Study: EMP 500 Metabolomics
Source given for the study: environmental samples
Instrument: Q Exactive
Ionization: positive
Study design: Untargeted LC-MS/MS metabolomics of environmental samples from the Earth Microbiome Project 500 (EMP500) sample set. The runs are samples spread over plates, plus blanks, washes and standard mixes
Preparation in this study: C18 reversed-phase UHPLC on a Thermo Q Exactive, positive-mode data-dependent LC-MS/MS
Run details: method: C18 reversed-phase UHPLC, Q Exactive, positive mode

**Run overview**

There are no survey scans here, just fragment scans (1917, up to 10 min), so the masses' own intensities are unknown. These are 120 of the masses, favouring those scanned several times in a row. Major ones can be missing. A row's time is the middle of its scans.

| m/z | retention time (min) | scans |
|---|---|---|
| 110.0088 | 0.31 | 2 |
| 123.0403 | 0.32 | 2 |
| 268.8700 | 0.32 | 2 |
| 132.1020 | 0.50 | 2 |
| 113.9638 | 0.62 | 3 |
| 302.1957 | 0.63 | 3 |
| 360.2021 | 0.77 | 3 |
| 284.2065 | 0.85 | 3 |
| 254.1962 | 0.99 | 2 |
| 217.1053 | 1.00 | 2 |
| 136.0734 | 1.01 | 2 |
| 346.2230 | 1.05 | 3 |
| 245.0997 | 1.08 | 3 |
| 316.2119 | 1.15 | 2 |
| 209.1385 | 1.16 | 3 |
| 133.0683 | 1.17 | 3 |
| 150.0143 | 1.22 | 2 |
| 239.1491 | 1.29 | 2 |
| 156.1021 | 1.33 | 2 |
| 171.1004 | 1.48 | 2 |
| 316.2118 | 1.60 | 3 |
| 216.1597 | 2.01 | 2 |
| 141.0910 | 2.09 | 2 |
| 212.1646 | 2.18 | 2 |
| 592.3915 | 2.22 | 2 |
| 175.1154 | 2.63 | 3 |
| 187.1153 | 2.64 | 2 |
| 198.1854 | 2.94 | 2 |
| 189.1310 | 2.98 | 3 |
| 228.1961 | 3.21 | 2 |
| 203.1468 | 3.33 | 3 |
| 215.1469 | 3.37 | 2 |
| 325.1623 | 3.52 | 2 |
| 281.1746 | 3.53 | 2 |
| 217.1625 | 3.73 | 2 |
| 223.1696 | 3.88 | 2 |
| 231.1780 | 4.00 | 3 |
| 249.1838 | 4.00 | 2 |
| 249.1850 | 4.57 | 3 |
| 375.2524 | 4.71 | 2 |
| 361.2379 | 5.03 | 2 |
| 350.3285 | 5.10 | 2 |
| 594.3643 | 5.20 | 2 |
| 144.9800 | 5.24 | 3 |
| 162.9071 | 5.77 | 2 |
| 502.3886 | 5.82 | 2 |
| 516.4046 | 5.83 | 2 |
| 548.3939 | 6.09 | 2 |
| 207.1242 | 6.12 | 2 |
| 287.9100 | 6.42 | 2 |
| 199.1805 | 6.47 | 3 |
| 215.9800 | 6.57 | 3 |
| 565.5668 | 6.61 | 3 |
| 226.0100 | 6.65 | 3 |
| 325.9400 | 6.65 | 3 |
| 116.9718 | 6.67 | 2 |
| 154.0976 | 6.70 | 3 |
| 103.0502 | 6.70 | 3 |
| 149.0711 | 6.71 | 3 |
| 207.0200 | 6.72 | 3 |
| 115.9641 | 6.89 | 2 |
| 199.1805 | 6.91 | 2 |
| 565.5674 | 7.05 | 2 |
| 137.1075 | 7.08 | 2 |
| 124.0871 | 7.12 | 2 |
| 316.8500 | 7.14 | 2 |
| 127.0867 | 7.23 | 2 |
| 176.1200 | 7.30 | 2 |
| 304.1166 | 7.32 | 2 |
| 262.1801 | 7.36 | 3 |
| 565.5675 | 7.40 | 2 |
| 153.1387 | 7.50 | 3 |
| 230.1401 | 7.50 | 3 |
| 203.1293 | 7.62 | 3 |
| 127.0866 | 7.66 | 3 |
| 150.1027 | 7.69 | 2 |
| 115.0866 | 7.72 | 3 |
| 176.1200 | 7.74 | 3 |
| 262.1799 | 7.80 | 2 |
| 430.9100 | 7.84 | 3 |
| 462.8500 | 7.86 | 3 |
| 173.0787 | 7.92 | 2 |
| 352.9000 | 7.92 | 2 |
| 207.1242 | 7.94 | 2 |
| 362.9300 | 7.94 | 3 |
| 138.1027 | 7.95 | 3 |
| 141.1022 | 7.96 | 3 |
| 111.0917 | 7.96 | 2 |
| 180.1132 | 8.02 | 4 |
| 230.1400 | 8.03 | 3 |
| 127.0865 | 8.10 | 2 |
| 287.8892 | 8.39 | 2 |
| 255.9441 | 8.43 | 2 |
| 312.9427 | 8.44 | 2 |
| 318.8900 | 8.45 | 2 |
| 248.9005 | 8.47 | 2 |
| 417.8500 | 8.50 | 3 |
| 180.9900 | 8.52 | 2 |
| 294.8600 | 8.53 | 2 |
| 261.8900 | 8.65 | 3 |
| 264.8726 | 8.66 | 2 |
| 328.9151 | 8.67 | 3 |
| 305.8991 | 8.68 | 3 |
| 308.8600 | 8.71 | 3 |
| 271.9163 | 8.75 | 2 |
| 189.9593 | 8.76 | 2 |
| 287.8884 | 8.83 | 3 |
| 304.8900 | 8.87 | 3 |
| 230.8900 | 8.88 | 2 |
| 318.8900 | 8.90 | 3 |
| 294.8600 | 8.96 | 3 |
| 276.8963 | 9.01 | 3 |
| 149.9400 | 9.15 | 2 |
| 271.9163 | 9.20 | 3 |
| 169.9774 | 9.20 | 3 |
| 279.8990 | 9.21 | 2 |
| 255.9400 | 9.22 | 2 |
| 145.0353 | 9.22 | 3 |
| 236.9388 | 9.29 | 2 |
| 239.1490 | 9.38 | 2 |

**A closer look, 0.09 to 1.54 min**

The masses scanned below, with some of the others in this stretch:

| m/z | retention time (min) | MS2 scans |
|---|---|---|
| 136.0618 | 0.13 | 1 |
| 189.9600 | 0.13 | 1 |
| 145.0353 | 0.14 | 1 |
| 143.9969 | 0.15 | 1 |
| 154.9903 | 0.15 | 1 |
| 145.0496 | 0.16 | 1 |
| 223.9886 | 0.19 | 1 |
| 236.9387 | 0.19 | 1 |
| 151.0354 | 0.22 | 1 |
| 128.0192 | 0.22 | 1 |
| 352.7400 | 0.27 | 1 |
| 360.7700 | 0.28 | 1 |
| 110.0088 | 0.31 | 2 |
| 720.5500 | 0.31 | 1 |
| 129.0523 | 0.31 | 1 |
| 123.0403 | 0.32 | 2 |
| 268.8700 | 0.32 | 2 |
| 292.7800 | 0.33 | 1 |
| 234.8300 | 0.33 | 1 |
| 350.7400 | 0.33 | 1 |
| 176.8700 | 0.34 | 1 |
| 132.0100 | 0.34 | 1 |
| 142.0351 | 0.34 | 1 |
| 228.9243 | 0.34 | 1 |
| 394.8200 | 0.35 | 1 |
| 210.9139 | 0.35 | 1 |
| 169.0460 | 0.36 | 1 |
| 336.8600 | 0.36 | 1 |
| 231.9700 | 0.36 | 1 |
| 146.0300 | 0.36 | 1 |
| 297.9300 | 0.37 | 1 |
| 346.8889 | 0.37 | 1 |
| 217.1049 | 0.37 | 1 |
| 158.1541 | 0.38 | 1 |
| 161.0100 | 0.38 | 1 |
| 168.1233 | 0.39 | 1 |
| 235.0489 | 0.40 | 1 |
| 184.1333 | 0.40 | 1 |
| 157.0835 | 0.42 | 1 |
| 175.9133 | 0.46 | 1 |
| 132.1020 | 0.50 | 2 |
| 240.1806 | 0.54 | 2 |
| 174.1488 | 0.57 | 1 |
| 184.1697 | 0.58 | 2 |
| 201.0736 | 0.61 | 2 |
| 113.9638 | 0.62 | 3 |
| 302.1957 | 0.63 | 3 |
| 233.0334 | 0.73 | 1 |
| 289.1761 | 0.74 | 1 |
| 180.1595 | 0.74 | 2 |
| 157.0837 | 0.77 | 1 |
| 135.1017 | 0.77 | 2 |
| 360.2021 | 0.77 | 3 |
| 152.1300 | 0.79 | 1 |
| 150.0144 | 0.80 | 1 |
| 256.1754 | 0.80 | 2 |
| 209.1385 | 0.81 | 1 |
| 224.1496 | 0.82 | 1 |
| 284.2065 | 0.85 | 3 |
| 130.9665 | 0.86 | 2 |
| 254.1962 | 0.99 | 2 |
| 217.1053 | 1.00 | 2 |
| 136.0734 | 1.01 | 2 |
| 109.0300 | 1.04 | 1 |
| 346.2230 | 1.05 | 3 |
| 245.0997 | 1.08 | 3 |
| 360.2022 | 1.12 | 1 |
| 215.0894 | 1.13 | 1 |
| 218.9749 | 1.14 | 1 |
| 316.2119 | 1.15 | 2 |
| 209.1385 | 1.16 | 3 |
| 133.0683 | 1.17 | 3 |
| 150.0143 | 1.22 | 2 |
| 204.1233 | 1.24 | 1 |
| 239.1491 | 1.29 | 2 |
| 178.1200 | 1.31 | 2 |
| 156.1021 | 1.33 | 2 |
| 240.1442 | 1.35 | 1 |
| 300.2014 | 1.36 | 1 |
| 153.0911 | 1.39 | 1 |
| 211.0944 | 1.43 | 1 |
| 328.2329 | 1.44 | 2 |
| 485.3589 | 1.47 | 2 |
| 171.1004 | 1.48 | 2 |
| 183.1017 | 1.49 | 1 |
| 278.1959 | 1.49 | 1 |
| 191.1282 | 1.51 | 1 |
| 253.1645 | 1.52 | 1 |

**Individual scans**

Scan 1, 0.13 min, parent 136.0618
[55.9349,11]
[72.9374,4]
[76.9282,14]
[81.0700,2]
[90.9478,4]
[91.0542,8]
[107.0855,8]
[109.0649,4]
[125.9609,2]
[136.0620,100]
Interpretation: The ion is C5H6N5+. This scan alone may not settle the call.

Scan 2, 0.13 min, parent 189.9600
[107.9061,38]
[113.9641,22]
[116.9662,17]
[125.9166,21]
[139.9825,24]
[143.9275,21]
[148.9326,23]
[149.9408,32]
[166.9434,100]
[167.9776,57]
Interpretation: Likely inorganic or metal-containing ion.

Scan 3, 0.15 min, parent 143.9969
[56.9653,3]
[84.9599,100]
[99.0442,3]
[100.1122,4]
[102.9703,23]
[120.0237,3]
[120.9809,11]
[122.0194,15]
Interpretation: Likely inorganic or metal-containing ion.

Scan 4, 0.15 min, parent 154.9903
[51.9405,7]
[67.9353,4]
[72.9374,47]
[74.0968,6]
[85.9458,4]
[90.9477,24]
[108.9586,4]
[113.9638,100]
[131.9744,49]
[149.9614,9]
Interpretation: Likely inorganic or metal-containing ion.

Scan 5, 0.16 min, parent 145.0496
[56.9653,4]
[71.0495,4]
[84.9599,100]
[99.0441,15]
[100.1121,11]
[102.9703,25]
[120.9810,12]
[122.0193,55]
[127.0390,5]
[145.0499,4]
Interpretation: Best ion formula, uncertain: C6H9O4+. Some main peaks are unassigned, so the spectrum may be mixed.

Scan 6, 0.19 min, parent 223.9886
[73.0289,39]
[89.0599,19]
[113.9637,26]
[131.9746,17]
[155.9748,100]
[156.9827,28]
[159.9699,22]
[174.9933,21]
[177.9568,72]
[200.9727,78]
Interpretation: Likely inorganic or metal-containing ion.

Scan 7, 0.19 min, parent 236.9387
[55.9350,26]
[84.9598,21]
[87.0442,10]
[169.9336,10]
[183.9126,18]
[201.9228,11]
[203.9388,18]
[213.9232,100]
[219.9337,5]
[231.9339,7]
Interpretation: Likely inorganic or metal-containing ion.

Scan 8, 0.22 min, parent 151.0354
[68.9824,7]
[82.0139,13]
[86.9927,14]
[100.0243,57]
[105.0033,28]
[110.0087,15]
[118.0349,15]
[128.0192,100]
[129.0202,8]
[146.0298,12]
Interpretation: Reads as magnesium adduct ion (MgC5H7N2O2+).

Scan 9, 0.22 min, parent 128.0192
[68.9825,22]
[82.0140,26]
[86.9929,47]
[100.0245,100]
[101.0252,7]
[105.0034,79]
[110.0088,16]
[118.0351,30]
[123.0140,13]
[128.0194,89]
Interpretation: Reads as magnesium adduct ion (MgC3H6NO3+).

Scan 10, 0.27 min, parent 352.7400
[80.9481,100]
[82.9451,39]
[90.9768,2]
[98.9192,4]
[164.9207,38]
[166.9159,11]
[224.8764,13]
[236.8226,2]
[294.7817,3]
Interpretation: Likely inorganic or metal-containing ion.

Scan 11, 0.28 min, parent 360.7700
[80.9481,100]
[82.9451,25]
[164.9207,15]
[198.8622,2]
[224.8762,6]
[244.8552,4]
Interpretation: Likely inorganic or metal-containing ion.

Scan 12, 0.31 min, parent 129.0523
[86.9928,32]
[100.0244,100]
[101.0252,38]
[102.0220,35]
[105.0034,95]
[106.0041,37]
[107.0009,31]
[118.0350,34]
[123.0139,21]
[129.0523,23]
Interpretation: The ion is C4H10NaO3+. This ion alone may not settle the call. Some main peaks are unassigned, so the spectrum may be mixed.

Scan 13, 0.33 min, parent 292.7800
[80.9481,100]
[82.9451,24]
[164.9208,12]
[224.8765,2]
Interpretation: Likely inorganic or metal-containing ion.

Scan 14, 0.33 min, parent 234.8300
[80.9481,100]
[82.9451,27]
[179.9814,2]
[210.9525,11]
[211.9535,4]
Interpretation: Likely inorganic or metal-containing ion.

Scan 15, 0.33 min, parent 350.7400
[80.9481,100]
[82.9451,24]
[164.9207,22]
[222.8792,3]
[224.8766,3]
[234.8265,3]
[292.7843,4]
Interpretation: Likely inorganic or metal-containing ion.

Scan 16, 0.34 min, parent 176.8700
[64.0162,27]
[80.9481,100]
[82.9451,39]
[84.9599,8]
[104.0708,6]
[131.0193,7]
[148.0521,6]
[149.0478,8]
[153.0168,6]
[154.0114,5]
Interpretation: Likely inorganic or metal-containing ion. This scan alone may not settle the call.

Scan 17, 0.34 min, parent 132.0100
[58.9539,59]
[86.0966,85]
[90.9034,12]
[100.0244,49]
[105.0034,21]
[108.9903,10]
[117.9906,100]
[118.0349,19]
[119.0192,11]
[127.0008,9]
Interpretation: No annotation.

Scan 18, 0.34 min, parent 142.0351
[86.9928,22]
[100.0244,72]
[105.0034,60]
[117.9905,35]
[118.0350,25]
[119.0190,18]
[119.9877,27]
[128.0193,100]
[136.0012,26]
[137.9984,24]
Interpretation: Reads as magnesium adduct ion (MgC4H8NO3+).

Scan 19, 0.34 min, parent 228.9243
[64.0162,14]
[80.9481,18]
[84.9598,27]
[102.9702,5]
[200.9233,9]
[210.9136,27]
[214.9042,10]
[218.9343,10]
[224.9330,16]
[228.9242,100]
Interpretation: Likely inorganic or metal-containing ion.

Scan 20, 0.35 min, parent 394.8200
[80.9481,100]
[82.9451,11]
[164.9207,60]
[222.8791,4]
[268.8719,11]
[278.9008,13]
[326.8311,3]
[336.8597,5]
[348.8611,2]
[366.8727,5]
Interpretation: Likely inorganic or metal-containing ion.

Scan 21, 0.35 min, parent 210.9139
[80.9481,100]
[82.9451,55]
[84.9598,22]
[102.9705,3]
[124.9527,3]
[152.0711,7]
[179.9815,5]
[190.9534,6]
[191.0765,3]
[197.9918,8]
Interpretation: Likely inorganic or metal-containing ion.

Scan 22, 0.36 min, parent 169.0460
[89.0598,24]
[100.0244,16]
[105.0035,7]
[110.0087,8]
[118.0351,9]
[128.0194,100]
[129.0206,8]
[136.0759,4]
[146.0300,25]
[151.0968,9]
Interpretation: Reads as magnesium adduct ion (MgC5H9N2O3+). This scan alone may not settle the call.

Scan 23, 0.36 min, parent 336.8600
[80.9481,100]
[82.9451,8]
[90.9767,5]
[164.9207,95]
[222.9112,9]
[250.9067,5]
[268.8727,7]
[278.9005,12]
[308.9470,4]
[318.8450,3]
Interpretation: Likely inorganic or metal-containing ion.

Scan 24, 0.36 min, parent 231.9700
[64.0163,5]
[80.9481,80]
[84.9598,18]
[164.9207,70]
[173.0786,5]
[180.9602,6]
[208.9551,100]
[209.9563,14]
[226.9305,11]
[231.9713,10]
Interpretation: Likely inorganic or metal-containing ion.

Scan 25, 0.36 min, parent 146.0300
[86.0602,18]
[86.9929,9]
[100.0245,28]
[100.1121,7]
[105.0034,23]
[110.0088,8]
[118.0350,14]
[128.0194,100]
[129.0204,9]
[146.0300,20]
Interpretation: Reads as magnesium adduct ion (MgC3H8NO4+).

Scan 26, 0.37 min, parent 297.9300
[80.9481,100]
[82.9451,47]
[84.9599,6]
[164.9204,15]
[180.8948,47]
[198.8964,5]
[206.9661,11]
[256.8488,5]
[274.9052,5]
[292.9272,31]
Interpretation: Likely inorganic or metal-containing ion.

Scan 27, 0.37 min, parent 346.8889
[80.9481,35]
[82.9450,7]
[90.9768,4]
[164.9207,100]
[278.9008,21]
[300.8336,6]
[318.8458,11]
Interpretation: Likely inorganic or metal-containing ion.

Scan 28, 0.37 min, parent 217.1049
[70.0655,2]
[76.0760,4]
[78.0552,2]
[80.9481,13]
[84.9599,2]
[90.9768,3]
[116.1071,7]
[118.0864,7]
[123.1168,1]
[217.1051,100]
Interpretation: Best ion formula, uncertain: C9H14N4NaO+. This scan alone may not settle the call.

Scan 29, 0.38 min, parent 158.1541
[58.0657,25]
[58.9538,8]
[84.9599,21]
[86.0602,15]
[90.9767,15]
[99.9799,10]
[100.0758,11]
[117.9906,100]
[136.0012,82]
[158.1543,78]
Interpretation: Best ion formula, uncertain: C9H20NO+. Some main peaks are unassigned, so the spectrum may be mixed.

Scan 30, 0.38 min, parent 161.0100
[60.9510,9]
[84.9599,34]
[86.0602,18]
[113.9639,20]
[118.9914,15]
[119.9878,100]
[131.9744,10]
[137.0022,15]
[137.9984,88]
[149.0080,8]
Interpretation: Unknown.

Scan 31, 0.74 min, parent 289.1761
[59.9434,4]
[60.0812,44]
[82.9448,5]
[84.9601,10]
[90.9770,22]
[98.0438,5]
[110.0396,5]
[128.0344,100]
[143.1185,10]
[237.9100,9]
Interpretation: Best ion formula, uncertain: C13H25N2O5+.
Peak formulas, by exact mass: m/z 60.0812 C3H10N+; m/z 128.0344 C5H6NO3+ (loss of C8H19NO2); m/z 143.1185 C7H15N2O+ (loss of C6H10O4)

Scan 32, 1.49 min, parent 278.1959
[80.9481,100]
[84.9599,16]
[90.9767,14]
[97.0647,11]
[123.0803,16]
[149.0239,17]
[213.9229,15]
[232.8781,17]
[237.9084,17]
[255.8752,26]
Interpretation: Best ion formula, uncertain: C13H28NO5+. This ion alone may not settle the call. Some main peaks are unassigned, so the spectrum may be mixed.

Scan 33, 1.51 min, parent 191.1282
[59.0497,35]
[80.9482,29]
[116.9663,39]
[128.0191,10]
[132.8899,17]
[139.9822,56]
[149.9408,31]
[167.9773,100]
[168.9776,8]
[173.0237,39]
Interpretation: C9H19O4+; most likely C9H18O4 as [M+H]+. No structure assigned. Some main peaks are unassigned, so the spectrum may be mixed.

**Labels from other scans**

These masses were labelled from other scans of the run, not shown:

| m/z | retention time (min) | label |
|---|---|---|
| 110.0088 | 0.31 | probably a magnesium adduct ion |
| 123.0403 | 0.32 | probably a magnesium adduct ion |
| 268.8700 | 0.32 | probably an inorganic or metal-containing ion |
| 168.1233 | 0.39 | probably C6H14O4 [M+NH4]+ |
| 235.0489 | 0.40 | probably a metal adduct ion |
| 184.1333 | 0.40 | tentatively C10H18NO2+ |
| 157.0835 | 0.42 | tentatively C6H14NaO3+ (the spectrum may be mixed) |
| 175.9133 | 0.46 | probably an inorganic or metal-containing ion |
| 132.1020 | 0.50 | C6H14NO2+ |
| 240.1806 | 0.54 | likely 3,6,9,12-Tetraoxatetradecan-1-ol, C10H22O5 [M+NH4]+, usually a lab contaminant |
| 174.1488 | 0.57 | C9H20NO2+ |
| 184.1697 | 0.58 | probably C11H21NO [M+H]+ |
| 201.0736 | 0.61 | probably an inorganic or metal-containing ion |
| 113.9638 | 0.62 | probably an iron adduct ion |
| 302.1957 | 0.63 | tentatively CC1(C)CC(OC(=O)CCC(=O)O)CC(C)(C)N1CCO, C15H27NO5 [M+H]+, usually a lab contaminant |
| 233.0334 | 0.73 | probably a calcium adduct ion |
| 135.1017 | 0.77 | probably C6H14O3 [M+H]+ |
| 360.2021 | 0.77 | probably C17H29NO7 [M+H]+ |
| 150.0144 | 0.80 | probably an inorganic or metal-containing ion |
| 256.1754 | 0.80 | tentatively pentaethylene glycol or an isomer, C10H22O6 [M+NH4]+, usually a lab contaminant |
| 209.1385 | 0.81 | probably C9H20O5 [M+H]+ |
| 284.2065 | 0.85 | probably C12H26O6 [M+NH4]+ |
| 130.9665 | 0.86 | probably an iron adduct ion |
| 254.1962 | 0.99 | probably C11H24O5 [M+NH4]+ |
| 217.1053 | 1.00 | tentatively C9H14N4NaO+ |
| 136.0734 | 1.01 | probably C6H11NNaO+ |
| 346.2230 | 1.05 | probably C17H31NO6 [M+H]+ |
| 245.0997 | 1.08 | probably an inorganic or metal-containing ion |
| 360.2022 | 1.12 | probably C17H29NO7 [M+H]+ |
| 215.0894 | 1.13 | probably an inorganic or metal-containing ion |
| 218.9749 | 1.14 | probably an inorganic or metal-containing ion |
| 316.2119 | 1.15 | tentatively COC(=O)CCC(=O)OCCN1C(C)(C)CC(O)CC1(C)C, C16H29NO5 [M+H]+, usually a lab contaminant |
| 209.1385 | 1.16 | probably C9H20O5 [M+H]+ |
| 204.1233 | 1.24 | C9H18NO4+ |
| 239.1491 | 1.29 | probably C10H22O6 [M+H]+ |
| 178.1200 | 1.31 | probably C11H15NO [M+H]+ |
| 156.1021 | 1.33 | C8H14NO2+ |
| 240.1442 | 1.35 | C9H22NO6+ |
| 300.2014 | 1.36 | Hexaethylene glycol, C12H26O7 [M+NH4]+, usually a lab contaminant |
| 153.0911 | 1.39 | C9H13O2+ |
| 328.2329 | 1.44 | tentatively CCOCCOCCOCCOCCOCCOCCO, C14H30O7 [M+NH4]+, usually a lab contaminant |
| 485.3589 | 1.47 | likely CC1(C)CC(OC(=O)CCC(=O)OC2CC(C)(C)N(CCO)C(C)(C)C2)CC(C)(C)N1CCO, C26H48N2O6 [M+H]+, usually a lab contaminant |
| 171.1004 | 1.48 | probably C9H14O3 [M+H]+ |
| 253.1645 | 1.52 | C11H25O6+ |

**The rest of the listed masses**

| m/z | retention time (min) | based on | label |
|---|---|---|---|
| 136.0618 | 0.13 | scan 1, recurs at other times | probably C5H6N5+ (perhaps background, or a peak's tail) |
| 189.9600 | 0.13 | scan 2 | probably an inorganic or metal-containing ion |
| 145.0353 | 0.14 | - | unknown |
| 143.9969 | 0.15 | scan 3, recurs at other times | probably an inorganic or metal-containing ion (perhaps background, or a peak's tail) |
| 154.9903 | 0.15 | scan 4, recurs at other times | probably an inorganic or metal-containing ion (perhaps background, or a peak's tail) |
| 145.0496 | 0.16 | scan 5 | tentatively C6H9O4+ (the spectrum may be mixed) |
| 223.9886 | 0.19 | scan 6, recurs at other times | probably an inorganic or metal-containing ion (perhaps background, or a peak's tail) |
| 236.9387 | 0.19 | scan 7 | probably an inorganic or metal-containing ion |
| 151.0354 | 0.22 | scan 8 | probably a magnesium adduct ion |
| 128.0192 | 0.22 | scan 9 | probably a magnesium adduct ion |
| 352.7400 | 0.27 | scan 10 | probably an inorganic or metal-containing ion |
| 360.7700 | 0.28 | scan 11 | probably an inorganic or metal-containing ion |
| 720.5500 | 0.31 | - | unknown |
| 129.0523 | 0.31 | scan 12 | probably C4H10NaO3+ (the spectrum may be mixed) |
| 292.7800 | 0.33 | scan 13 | probably an inorganic or metal-containing ion |
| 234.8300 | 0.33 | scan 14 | probably an inorganic or metal-containing ion |
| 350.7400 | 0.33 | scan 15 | probably an inorganic or metal-containing ion |
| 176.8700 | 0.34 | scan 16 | probably an inorganic or metal-containing ion |
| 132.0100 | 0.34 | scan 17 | unknown |
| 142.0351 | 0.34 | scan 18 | probably a magnesium adduct ion |
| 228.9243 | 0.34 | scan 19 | probably an inorganic or metal-containing ion |
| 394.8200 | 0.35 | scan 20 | probably an inorganic or metal-containing ion |
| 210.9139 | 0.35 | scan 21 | probably an inorganic or metal-containing ion |
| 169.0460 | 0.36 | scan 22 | probably a magnesium adduct ion |
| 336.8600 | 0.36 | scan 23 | probably an inorganic or metal-containing ion |
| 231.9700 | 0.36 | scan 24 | probably an inorganic or metal-containing ion |
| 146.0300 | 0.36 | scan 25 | probably a magnesium adduct ion |
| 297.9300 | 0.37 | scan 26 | probably an inorganic or metal-containing ion |
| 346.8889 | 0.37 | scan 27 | probably an inorganic or metal-containing ion |
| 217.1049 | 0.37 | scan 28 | tentatively C9H14N4NaO+ |
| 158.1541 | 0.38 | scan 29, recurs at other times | tentatively C9H20NO+ (the spectrum may be mixed) (perhaps background, or a peak's tail) |
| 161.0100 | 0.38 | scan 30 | unknown |
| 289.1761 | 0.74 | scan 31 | tentatively C13H25N2O5+ |
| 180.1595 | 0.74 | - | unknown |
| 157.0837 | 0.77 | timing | probably [M+Na]+ of the molecule that gives 135.1017 (C6H14O3) |
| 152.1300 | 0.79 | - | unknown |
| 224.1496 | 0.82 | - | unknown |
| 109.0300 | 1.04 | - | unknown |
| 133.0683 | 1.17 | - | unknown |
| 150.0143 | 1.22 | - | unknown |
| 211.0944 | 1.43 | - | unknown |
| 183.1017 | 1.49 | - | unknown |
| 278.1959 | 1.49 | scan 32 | tentatively C13H28NO5+ (the spectrum may be mixed) |
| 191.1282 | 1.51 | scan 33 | probably C9H18O4 [M+H]+ (the spectrum may be mixed) |

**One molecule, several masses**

- At 0.77 min, 2 masses probably come from one molecule, C6H14O3: 135.1017 [M+H]+ and 157.0837 [M+Na]+.